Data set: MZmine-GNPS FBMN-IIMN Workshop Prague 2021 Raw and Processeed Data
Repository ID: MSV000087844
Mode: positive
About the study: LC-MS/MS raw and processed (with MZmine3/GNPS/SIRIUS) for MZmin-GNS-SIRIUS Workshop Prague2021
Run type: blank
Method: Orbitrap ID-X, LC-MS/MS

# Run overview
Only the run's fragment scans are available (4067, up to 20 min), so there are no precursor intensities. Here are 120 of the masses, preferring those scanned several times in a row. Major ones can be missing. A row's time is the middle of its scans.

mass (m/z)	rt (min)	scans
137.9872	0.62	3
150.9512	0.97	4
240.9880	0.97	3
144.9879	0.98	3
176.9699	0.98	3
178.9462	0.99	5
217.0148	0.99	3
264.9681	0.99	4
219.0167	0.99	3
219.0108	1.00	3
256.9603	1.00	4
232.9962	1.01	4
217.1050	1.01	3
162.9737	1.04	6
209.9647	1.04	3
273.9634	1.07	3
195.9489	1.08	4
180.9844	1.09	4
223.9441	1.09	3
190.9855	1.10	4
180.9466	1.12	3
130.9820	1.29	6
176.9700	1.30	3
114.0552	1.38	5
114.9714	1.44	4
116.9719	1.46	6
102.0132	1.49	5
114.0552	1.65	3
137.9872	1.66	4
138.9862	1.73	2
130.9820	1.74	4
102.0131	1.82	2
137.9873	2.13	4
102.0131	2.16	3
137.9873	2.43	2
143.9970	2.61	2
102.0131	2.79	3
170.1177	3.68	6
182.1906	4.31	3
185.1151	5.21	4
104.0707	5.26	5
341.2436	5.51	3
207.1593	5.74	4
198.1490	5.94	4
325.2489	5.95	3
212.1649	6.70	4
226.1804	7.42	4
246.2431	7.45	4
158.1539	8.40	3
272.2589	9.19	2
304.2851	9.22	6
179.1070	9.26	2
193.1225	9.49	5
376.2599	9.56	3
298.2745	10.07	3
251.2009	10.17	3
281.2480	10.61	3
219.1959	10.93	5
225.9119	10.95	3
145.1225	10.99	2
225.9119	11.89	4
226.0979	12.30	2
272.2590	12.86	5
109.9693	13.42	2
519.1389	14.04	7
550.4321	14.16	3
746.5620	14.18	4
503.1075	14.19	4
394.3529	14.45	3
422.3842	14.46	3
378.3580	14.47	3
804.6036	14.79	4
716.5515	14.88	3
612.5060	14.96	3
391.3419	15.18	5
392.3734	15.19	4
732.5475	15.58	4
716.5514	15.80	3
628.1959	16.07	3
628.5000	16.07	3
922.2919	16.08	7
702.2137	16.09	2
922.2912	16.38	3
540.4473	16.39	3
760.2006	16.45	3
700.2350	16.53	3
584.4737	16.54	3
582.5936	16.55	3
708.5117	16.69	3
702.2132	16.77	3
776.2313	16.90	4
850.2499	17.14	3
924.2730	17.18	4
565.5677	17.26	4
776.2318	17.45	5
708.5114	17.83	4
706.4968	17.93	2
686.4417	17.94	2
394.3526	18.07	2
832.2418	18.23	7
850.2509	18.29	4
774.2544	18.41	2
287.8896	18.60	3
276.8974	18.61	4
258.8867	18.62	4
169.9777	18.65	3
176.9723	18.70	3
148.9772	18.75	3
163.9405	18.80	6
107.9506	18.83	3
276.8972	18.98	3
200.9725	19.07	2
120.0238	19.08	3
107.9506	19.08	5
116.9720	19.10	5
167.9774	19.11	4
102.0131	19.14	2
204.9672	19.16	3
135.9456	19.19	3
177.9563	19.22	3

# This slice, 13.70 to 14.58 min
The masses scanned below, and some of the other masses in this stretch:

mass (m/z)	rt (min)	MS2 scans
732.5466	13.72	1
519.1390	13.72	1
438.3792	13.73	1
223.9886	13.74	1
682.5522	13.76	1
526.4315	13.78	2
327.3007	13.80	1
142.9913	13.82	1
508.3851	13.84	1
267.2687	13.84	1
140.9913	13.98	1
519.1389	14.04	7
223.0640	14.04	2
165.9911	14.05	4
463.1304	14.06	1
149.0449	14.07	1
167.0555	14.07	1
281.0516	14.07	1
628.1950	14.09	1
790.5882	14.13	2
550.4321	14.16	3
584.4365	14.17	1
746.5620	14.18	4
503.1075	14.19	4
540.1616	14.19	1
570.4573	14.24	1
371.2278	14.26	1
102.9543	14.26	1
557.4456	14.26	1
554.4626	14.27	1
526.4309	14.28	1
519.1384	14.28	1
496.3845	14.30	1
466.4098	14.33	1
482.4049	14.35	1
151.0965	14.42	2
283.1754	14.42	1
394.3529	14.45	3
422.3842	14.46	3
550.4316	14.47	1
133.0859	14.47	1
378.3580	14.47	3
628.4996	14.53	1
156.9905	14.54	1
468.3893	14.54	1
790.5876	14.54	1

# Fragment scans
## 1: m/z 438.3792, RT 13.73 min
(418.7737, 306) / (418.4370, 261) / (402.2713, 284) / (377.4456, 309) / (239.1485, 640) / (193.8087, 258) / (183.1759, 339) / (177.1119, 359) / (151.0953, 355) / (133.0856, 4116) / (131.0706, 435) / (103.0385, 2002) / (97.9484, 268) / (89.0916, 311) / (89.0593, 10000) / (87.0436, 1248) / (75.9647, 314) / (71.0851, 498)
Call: C23H52NO6+; most likely C23H48O6 as [M+NH4]+. No structure assigned. Likely class: Organooxygen compounds.
Candidates for C23H48O6 [M+NH4]+, with the chance of each:
2-[2-[2-[2-(2-tridecoxyethoxy)ethoxy]ethoxy]ethoxy]ethanol, CCCCCCCCCCCCCOCCOCCOCCOCCOCCO, p=0.28
none of these, p=0.72

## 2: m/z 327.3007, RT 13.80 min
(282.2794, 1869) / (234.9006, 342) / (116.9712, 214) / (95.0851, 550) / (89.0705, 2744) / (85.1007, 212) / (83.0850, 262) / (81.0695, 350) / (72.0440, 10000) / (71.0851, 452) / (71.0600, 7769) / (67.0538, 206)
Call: Level 3: related to the [M+H]+ ion of Ornithine-C16:0, CCCCCCCCCCCCCCCC(=O)NC(CCCN)C(=O)O, with -C2H4O (-44.0262 Da). That gives C19H38N2O2 ([M+H]+). Treat the relationship as a lead only.

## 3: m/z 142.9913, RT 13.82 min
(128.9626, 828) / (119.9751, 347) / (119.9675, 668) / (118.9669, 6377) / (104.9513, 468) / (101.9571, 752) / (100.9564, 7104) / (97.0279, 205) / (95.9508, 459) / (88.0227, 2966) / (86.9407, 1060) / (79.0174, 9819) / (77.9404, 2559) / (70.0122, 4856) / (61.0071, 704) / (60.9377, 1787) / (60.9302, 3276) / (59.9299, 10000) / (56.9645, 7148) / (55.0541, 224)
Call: Likely inorganic or metal-containing ion.

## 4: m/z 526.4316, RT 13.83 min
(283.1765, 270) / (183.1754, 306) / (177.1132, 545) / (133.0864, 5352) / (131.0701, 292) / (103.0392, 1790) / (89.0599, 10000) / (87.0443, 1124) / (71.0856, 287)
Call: C27H60NO8+; most likely C27H56O8 as [M+NH4]+. No structure assigned. Likely class: Organooxygen compounds.
Candidates for C27H56O8 [M+NH4]+, with the chance of each:
CCCCCCCCCCCCCOCCOCCOCCOCCOCCOCCOCCO, p=0.19
CCCCCCCCCCCC(C)OCCOCCOCCOCCOCCOCCOCCO (in silico), p=0.10
none of these, p=0.71

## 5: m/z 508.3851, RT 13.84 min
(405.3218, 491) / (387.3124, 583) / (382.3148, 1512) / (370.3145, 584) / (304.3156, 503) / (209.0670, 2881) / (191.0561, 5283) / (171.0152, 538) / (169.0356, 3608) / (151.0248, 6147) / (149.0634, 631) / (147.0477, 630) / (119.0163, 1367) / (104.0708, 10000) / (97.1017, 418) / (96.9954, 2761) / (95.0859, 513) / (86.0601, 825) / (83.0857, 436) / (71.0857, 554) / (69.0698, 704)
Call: No confident match or formula.

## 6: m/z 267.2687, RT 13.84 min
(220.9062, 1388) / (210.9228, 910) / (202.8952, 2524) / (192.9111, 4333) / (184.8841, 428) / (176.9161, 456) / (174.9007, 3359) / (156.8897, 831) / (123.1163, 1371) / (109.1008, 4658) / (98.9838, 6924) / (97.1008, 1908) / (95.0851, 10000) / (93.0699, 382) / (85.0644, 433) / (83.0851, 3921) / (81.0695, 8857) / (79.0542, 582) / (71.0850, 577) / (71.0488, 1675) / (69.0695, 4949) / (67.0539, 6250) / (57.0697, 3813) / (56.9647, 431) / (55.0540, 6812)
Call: C18H35O+; most likely C18H34O as [M+H]+. No structure assigned. Likely class: Fatty Acyls.

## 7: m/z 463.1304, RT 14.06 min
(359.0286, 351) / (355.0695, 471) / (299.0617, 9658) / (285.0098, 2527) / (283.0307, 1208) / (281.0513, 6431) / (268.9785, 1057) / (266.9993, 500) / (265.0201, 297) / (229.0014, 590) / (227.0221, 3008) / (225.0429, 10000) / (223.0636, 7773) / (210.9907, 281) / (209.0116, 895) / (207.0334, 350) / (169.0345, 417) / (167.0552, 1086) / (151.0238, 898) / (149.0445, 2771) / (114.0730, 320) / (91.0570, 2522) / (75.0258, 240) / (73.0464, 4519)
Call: Level 2: C23H25F3N2O5S | [M+H-2H2O]+ | CC1CN(c2ccc(OC(F)(F)F)cc2)CC(C)N1S(=O)(=O)c1cccc2c1CC(C(=O)O)C2

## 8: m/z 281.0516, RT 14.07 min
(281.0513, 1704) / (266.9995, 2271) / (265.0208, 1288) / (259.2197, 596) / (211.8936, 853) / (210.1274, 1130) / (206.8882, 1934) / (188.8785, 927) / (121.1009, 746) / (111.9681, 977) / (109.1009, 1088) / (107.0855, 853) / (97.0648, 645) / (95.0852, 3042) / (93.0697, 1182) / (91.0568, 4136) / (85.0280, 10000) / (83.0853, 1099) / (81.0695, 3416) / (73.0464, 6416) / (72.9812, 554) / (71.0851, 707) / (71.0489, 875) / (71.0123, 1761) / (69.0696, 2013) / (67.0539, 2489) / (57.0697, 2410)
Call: Unknown.

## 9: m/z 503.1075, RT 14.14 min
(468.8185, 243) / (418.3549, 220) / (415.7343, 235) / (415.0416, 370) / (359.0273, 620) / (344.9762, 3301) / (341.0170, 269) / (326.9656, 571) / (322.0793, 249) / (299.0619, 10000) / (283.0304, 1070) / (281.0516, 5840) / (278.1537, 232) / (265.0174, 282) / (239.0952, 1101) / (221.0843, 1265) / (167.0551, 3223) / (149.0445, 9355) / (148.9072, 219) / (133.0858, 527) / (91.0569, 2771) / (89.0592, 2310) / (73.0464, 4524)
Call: Unknown.

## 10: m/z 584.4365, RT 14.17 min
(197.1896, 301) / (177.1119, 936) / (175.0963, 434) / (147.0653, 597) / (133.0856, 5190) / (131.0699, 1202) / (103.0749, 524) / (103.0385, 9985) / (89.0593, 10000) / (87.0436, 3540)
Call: C29H62NO10+; most likely C29H58O10 as [M+NH4]+. No structure assigned. Likely class: Carboxylic acids and derivatives.
Candidates for C29H58O10 [M+NH4]+, with the chance of each:
CCCCCCCCCCCCCOCCOCCOCCOCCOCCOCCOCCOCC(=O)O, p=0.24
none of these, p=0.76

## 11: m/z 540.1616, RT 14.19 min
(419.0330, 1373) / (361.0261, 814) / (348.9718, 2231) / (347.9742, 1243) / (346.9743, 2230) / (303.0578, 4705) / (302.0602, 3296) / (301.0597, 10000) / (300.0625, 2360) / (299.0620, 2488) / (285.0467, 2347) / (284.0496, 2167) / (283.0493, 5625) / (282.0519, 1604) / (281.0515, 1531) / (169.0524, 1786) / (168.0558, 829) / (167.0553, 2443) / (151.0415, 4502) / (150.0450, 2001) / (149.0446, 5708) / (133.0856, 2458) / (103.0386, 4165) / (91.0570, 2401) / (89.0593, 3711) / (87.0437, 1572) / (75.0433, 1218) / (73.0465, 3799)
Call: No annotation.

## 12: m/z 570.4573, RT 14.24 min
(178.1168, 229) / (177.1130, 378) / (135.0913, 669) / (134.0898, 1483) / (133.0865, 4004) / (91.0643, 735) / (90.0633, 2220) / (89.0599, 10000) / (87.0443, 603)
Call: Ion formula probably C29H64NO9+. The call may need more than this one scan.

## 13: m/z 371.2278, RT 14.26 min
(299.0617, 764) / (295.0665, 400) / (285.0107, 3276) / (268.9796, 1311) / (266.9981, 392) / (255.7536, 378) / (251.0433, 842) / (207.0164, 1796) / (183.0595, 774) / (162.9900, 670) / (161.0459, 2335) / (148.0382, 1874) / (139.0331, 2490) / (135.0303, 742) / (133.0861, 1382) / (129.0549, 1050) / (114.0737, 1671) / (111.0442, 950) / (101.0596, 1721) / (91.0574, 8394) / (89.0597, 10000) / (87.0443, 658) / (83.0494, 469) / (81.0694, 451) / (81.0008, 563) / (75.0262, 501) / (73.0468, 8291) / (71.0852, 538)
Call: Likely siloxane background ion.

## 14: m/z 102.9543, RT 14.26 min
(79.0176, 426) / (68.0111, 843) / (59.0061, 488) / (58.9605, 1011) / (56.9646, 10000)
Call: Likely inorganic or metal-containing ion.

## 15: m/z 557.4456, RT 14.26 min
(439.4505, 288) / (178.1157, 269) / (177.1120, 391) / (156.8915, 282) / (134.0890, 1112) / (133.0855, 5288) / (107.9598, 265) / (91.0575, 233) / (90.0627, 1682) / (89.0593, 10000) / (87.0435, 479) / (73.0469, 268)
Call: Unassigned.

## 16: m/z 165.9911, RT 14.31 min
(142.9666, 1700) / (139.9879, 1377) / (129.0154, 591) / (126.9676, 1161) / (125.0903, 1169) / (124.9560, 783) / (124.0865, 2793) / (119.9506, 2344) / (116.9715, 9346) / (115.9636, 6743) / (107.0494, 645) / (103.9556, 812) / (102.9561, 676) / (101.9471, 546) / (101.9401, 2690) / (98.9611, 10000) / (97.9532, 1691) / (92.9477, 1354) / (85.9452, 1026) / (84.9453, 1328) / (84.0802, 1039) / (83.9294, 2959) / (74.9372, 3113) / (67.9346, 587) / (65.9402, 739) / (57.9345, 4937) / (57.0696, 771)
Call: Likely inorganic or metal-containing ion.

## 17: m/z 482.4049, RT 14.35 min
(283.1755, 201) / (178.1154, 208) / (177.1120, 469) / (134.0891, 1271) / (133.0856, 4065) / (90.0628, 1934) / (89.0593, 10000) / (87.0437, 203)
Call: C25H56NO7+; most likely C25H52O7 as [M+NH4]+. No structure assigned. Likely class: Organooxygen compounds.
Candidates for C25H52O7 [M+NH4]+, with the chance of each:
CCCCCCCCCCCCCOCCOCCOCCOCCOCCOCCO, p=0.28
none of these, p=0.72

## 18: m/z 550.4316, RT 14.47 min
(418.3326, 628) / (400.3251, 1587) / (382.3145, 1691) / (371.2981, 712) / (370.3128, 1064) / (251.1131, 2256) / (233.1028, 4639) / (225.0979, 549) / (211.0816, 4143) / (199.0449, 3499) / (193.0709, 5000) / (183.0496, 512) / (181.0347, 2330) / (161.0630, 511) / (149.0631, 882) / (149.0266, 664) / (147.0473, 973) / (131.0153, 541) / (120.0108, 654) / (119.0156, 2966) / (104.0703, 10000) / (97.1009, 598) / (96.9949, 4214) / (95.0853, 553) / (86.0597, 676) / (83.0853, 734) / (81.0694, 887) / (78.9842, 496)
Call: No annotation.

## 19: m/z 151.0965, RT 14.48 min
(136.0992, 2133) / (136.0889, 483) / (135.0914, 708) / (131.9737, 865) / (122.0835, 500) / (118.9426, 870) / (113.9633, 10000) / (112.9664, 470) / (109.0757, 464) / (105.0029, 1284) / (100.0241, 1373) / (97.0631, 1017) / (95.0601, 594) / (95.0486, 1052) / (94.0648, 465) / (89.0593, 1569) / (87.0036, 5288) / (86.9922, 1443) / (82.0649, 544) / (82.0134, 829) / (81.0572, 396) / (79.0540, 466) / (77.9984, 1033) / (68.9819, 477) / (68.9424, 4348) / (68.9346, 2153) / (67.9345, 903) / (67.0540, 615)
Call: C6H15O4+; most likely C6H14O4 as [M+H]+. No structure assigned. Much of the strong signal is not assigned to this ion.

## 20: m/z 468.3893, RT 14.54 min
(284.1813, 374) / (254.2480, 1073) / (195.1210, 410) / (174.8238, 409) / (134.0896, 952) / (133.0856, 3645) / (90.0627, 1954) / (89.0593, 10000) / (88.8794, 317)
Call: C24H54NO7+; most likely C24H50O7 as [M+NH4]+. No structure assigned. Likely class: Organooxygen compounds.
Candidates for C24H50O7 [M+NH4]+, with the chance of each:
Hexaethylene glycol monododecyl ether, CCCCCCCCCCCCOCCOCCOCCOCCOCCOCCO, p=0.12
CCCCCCCCCCC(C)OCCOCCOCCOCCOCCOCCO (in silico), p=0.06
CCCCCCCC(CCCC)OCCOCCOCCOCCOCCOCCO, p=0.06
CCCCCCCCCC(CC)OCCOCCOCCOCCOCCOCCO (in silico), p=0.03
none of these, p=0.73

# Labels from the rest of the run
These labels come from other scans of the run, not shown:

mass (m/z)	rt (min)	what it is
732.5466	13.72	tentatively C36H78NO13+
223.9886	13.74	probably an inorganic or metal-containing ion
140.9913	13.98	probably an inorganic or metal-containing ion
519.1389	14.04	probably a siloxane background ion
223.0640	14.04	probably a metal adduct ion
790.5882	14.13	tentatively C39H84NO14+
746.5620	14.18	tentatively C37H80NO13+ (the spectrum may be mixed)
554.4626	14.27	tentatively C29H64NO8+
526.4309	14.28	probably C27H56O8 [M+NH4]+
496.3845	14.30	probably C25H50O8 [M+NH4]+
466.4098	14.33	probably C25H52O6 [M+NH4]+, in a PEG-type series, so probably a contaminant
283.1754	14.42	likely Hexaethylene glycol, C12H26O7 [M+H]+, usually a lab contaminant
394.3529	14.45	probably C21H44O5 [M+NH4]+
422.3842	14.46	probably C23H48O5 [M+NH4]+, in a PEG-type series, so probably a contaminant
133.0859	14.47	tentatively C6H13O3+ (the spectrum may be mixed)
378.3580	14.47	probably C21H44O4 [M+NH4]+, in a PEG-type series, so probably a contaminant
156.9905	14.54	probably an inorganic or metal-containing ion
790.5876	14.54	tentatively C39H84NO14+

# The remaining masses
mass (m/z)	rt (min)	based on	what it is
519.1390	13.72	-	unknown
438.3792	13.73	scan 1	probably C23H48O6 [M+NH4]+
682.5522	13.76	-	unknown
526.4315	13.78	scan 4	probably C27H56O8 [M+NH4]+
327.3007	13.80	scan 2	probably C19H38N2O2 [M+H]+
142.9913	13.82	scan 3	probably an inorganic or metal-containing ion
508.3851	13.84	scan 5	unknown
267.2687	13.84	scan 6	probably C18H34O [M+H]+
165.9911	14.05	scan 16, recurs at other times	probably an inorganic or metal-containing ion (perhaps background, or a peak's tail)
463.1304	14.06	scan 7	putatively CC1CN(c2ccc(OC(F)(F)F)cc2)CC(C)N1S(=O)(=O)c1cccc2c1CC(C(=O)O)C2, C23H25F3N2O5S [M+H-2H2O]+
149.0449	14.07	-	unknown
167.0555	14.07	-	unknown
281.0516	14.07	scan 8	unknown
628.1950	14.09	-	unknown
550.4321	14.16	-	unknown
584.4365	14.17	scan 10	probably C29H58O10 [M+NH4]+
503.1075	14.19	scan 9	unknown
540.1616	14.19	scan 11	unknown
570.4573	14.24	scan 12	tentatively C29H64NO9+
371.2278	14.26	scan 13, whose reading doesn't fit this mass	unknown
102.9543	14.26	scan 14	probably an inorganic or metal-containing ion
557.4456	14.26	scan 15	unknown
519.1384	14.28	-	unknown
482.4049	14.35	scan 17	probably C25H52O7 [M+NH4]+
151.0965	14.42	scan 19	probably C6H14O4 [M+H]+ (the spectrum may be mixed)
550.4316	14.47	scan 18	unknown
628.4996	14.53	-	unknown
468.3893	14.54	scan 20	probably C24H50O7 [M+NH4]+